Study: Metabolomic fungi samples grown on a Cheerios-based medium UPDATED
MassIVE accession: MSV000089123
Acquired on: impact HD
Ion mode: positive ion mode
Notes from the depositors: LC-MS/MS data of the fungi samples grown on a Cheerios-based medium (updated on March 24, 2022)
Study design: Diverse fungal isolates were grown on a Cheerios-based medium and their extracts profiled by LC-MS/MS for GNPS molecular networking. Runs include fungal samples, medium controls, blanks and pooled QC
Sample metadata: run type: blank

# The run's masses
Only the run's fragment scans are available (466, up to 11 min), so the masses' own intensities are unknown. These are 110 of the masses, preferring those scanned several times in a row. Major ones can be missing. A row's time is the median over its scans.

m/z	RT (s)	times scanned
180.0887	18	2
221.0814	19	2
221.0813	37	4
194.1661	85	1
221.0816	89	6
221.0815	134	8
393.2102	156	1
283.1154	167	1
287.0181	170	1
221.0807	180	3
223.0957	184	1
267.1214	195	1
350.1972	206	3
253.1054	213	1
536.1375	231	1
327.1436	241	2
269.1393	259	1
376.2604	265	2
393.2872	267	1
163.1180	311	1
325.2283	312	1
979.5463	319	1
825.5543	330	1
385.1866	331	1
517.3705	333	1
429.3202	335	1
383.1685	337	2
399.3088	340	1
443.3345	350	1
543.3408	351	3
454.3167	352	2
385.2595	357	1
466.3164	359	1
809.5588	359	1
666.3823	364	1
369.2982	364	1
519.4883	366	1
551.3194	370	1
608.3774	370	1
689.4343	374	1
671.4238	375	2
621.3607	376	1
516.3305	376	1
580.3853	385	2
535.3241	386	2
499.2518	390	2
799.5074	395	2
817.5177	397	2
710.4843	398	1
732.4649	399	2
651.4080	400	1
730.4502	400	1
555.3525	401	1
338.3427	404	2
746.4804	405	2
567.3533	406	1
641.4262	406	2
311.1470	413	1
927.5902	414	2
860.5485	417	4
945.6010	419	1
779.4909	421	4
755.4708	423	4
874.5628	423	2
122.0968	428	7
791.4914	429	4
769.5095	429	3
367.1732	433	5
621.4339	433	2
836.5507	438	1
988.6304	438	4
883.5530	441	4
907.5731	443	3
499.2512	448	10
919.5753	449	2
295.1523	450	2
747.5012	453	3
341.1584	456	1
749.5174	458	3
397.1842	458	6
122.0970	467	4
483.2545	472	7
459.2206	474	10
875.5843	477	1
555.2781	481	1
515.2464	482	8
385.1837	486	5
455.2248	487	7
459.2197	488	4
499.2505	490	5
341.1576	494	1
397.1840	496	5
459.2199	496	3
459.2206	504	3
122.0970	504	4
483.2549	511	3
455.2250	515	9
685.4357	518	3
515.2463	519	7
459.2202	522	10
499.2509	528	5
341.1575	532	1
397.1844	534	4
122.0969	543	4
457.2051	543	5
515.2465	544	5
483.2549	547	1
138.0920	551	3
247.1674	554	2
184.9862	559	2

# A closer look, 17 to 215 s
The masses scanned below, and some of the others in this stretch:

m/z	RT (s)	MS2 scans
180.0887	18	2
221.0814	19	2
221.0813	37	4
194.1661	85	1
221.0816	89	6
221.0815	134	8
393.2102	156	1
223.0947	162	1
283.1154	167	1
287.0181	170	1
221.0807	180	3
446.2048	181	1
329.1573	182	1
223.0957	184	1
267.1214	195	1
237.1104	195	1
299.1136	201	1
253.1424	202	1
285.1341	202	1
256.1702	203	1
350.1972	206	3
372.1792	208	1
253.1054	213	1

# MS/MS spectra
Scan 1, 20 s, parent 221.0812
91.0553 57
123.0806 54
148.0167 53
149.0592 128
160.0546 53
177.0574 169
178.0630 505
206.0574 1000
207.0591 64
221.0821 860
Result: Composition C12H13O4+; not identified further. Likely class: Benzopyrans.
Annotated peaks:
m/z 149.0592 C9H9O2+ loss of C3H4O2
m/z 178.0630 C10H10O3+•
m/z 206.0574 C11H10O4+•
m/z 221.0821 precursor

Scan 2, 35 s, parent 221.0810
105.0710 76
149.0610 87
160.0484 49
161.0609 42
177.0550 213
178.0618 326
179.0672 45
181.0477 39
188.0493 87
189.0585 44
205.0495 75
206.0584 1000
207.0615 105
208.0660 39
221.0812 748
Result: Likely Eugenitin, COc1cc2oc(C)cc(=O)c2c(O)c1C or a close isomer (C12H12O4, [M+H]+). Likely class: Benzopyrans.
Annotated peaks:
m/z 177.0550 C10H9O3+ loss of C2H4O
m/z 178.0618 C10H10O3+•
m/z 205.0495 C11H9O4+ loss of CH4
m/z 206.0584 C11H10O4+•
m/z 221.0812 precursor
Structure candidates for C12H12O4 [M+H]+, most likely first:
Eugenitin, COc1cc2oc(C)cc(=O)c2c(O)c1C (0.36)
2,6-dimethyl-5-methoxyl-7-hydroxylchromone, COc1c(C)c(O)cc2oc(C)cc(=O)c12 (0.06)
Isoeugenitin, COc1cc(O)c2c(=O)cc(C)oc2c1C (0.04)
something else (0.54)

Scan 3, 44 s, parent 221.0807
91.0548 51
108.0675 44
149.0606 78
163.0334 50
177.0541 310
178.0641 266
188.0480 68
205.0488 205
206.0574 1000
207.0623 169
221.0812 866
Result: Level 3: C12H12O4 | [M+H]+ | Eugenitin or isomer | COc1cc2oc(C)cc(=O)c2c(O)c1C. Class: Organoheterocyclic compounds / Benzopyrans.
Annotated peaks:
m/z 149.0606 C9H9O2+ loss of C3H4O2
m/z 177.0541 C10H9O3+ loss of C2H4O
m/z 205.0488 C11H9O4+ loss of CH4
m/z 206.0574 C11H10O4+•
m/z 221.0812 precursor

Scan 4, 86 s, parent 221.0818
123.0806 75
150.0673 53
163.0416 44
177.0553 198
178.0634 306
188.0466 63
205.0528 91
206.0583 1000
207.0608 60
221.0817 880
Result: [M+H]+ of C12H12O4. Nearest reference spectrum Eugenitin, COc1cc2oc(C)cc(=O)c2c(O)c1C; the fit is partial, so an isomer is as likely. (Organoheterocyclic compounds > Benzopyrans).
Annotated peaks:
m/z 177.0553 C10H9O3+ loss of C2H4O
m/z 178.0634 C10H10O3+•
m/z 206.0583 C11H10O4+•
m/z 221.0817 precursor

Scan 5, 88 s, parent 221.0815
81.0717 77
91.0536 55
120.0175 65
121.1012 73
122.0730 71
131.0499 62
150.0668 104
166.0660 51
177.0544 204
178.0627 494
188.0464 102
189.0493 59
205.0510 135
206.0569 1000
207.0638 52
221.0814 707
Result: Tentative: Eugenitin (C12H12O4, [M+H]+), COc1cc2oc(C)cc(=O)c2c(O)c1C, or a close isomer. Belongs to Benzopyrans.
Annotated peaks:
m/z 150.0668 C9H10O2+•
m/z 177.0544 C10H9O3+ loss of C2H4O
m/z 178.0627 C10H10O3+•
m/z 188.0464 C11H8O3+•
m/z 206.0569 C11H10O4+•
m/z 221.0814 precursor

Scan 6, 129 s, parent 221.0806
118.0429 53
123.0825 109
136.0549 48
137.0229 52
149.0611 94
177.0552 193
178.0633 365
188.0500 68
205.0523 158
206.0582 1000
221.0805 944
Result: C12H12O4, [M+H]+: Eugenitin or an isomer (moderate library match). COc1cc2oc(C)cc(=O)c2c(O)c1C. (Benzopyrans).
Annotated peaks:
m/z 177.0552 C10H9O3+ loss of C2H4O
m/z 178.0633 C10H10O3+•
m/z 206.0582 C11H10O4+•
m/z 221.0805 precursor

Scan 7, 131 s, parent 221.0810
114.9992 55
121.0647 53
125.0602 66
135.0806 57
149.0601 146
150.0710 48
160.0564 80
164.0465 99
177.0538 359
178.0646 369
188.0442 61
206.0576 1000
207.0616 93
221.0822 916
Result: Likely Eugenitin, COc1cc2oc(C)cc(=O)c2c(O)c1C or a close isomer (C12H12O4, [M+H]+). Likely class: Benzopyrans.
Annotated peaks:
m/z 121.0647 C8H9O+
m/z 125.0602 C7H9O2+ loss of C5H4O2
m/z 135.0806 C9H11O+ loss of C3H2O3
m/z 149.0601 C9H9O2+ loss of C3H4O2
m/z 177.0538 C10H9O3+ loss of C2H4O
m/z 206.0576 C11H10O4+•
m/z 221.0822 precursor
Structure candidates for C12H12O4 [M+H]+, most likely first:
Eugenitin, COc1cc2oc(C)cc(=O)c2c(O)c1C (0.36)
2,6-dimethyl-5-methoxyl-7-hydroxylchromone, COc1c(C)c(O)cc2oc(C)cc(=O)c12 (0.06)
Isoeugenitin, COc1cc(O)c2c(=O)cc(C)oc2c1C (0.04)
something else (0.54)

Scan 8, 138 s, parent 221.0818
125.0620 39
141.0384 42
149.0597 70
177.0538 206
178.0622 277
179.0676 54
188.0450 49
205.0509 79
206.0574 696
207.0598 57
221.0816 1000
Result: [M+H]+ of C12H12O4. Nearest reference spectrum Eugenitin, COc1cc2oc(C)cc(=O)c2c(O)c1C; the fit is partial, so an isomer is as likely. Belongs to Organoheterocyclic compounds > Benzopyrans.
Annotated peaks:
m/z 149.0597 C9H9O2+ loss of C3H4O2
m/z 177.0538 C10H9O3+ loss of C2H4O
m/z 178.0622 C10H10O3+•
m/z 206.0574 C11H10O4+•
m/z 221.0816 precursor

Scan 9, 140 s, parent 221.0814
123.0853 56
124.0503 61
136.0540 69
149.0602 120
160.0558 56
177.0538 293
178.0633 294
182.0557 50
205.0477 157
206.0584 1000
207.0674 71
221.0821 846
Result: Composition C12H13O4+; not identified further. Likely class: Benzopyrans.
Annotated peaks:
m/z 149.0602 C9H9O2+ loss of C3H4O2
m/z 177.0538 C10H9O3+ loss of C2H4O
m/z 178.0633 C10H10O3+•
m/z 205.0477 C11H9O4+ loss of CH4
m/z 206.0584 C11H10O4+•
m/z 221.0821 precursor

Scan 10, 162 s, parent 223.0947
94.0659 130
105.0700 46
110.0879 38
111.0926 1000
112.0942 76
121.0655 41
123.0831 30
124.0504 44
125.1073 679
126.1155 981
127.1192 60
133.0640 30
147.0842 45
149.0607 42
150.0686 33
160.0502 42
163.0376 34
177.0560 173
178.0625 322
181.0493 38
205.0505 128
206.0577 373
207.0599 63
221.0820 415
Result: Small ions: 111.0926 C6H11N2+, 94.0659 C6H8N+.

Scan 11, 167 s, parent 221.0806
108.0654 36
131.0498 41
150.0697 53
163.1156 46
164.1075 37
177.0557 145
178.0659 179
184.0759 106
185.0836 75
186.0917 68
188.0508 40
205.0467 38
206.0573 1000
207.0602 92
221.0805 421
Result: C12H13O4+; most likely C12H12O4 as [M+H]+. No structure assigned. This scan alone may not settle the call.
Annotated peaks:
m/z 131.0498 C9H7O+ loss of C3H6O3
m/z 206.0573 C11H10O4+•
m/z 221.0805 precursor
Structure candidates for C12H12O4 [M+H]+, most likely first:
Eugenitin, COc1cc2oc(C)cc(=O)c2c(O)c1C (0.18)
Isoeugenitin, COc1cc(O)c2c(=O)cc(C)oc2c1C (0.04)
something else (0.78)

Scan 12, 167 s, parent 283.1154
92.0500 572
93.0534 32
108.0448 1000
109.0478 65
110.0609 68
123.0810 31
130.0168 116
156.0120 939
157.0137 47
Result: Small ions: 110.0609 C6H8NO+, 108.0448 C6H6NO+, 92.0500 C6H6N+.

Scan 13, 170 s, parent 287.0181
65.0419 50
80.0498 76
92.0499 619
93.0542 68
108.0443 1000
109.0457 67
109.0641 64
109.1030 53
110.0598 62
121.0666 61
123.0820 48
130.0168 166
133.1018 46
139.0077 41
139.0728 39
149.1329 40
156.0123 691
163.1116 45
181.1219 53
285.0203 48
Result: Small ions: 80.0498 C5H6N+.

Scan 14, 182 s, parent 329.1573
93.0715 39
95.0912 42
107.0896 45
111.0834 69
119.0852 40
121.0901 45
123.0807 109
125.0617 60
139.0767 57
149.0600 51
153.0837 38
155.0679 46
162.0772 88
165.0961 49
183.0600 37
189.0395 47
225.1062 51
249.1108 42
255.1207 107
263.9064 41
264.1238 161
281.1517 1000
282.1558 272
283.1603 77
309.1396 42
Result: Neutral losses: CH4S to 281.1517.

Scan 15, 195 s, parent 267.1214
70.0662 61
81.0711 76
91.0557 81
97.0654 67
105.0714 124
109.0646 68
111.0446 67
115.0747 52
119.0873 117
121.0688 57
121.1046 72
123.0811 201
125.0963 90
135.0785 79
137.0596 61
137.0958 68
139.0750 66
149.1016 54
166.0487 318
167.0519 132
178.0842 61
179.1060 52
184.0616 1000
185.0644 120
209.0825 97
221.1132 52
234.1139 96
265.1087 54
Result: Composition C14H19O5+; not identified further. This scan alone may not settle the call. Much of the strong signal is not assigned to this ion.

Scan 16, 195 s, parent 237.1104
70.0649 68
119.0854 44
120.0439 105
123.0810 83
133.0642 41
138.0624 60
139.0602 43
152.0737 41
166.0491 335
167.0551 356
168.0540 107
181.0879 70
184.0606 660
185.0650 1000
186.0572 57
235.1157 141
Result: Best ion formula, uncertain: C13H17O4+. This scan alone may not settle the call. Much of the strong signal is not assigned to this ion.

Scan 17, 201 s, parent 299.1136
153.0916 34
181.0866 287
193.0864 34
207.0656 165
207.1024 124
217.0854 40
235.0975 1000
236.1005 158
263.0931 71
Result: Best ion formula, uncertain: C14H19O7+.
Annotated peaks:
m/z 207.0656 C11H11O4+ loss of C3H8O3
m/z 207.1024 C12H15O3+ loss of C2H4O4
m/z 217.0854 C13H13O3+
m/z 235.0975 C13H15O4+ loss of CH2O2 + H2O

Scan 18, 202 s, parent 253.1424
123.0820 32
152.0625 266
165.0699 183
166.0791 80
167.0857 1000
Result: Tentative formulas, best first: C14H21O4+ 0.48.

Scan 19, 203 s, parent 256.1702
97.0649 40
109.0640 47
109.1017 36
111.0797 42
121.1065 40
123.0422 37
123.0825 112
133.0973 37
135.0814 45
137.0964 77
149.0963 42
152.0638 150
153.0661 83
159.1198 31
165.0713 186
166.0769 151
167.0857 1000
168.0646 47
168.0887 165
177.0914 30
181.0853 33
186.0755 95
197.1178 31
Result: Composition C17H22NO+; not identified further. Likely class: Benzene and substituted derivatives.
Annotated peaks:
m/z 97.0649 C6H9O+
m/z 109.0640 C7H9O+
m/z 111.0797 C7H11O+
m/z 137.0964 C9H13O+
m/z 149.0963 C10H13O+
m/z 166.0769 C13H10+•
m/z 167.0857 C13H11+ loss of C4H11NO

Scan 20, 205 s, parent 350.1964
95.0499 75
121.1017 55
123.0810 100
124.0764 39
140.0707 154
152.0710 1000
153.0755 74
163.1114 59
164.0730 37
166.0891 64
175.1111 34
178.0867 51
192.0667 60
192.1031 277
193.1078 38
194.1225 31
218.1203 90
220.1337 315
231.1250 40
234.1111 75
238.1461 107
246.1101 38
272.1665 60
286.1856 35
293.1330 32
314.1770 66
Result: C19H28NO5+; most likely C19H27NO5 as [M+H]+. No structure assigned.
Annotated peaks:
m/z 95.0499 C6H7O+
m/z 121.1017 C9H13+
m/z 140.0707 C7H10NO2+
m/z 152.0710 C8H10NO2+
m/z 163.1114 C11H15O+
m/z 178.0867 C10H12NO2+
m/z 220.1337 C13H18NO2+
m/z 234.1111 C13H16NO3+
Structure candidates for C19H27NO5 [M+H]+, most likely first:
Cladosporiumin A, CC(C)=C1NC(=O)C(CC=CCC(C)O)(C2CC(=O)OC(C)C2)C1=O (0.43)
something else (0.57)

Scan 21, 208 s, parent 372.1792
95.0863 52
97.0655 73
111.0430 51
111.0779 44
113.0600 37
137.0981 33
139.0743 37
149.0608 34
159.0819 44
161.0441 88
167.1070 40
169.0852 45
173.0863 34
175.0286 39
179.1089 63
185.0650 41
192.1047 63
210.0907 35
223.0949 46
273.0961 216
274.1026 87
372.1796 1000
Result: Comes out with scan 20, and the two masses fit one molecule, C19H27NO5, as [M+H]+ there and [M+Na]+ here. The ion is then C19H27NNaO5+.
Annotated peaks:
m/z 95.0863 C7H11+
m/z 97.0655 C6H9O+
m/z 111.0430 C6H7O2+
m/z 111.0779 C5H12NaO+
m/z 113.0600 C6H9O2+
m/z 139.0743 C8H11O2+
m/z 161.0441 C6H9O5+
m/z 167.1070 C10H15O2+
m/z 169.0852 C9H13O3+
m/z 273.0961 C13H16NNaO4+•
m/z 274.1026 C13H17NNaO4+ loss of C6H10O
m/z 372.1796 precursor

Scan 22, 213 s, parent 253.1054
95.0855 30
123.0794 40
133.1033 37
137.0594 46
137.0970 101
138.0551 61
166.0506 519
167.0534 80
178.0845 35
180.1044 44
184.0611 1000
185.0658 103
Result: Best ion formula, uncertain: C13H17O5+. This scan alone may not settle the call. Much of the strong signal is not assigned to this ion.

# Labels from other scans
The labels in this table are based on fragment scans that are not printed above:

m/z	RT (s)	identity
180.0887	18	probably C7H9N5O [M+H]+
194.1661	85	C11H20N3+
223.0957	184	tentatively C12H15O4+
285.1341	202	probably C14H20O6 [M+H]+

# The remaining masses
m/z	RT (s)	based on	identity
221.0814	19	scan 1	C12H13O4+
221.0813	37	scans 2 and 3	likely Eugenitin or an isomer, C12H12O4 [M+H]+
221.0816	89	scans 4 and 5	tentatively Eugenitin or an isomer, C12H12O4 [M+H]+
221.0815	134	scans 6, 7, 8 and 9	likely Eugenitin or an isomer, C12H12O4 [M+H]+
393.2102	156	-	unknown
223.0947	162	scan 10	unknown
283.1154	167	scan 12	unknown
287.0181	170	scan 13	unknown
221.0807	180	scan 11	probably C12H12O4 [M+H]+
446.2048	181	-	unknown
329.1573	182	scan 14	unknown
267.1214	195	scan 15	probably C14H19O5+ (the spectrum may be mixed)
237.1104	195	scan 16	tentatively C13H17O4+ (the spectrum may be mixed)
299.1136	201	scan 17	tentatively C14H19O7+
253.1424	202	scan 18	unknown
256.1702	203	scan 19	C17H22NO+
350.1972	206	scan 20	probably C19H27NO5 [M+H]+
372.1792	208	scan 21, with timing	probably [M+Na]+ of the molecule that gives 350.1972 (C19H27NO5)
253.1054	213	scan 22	tentatively C13H17O5+ (the spectrum may be mixed)

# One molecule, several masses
- At 206 s, 2 masses probably come from one molecule, C19H27NO5: 350.1972 [M+H]+ and 372.1792 [M+Na]+.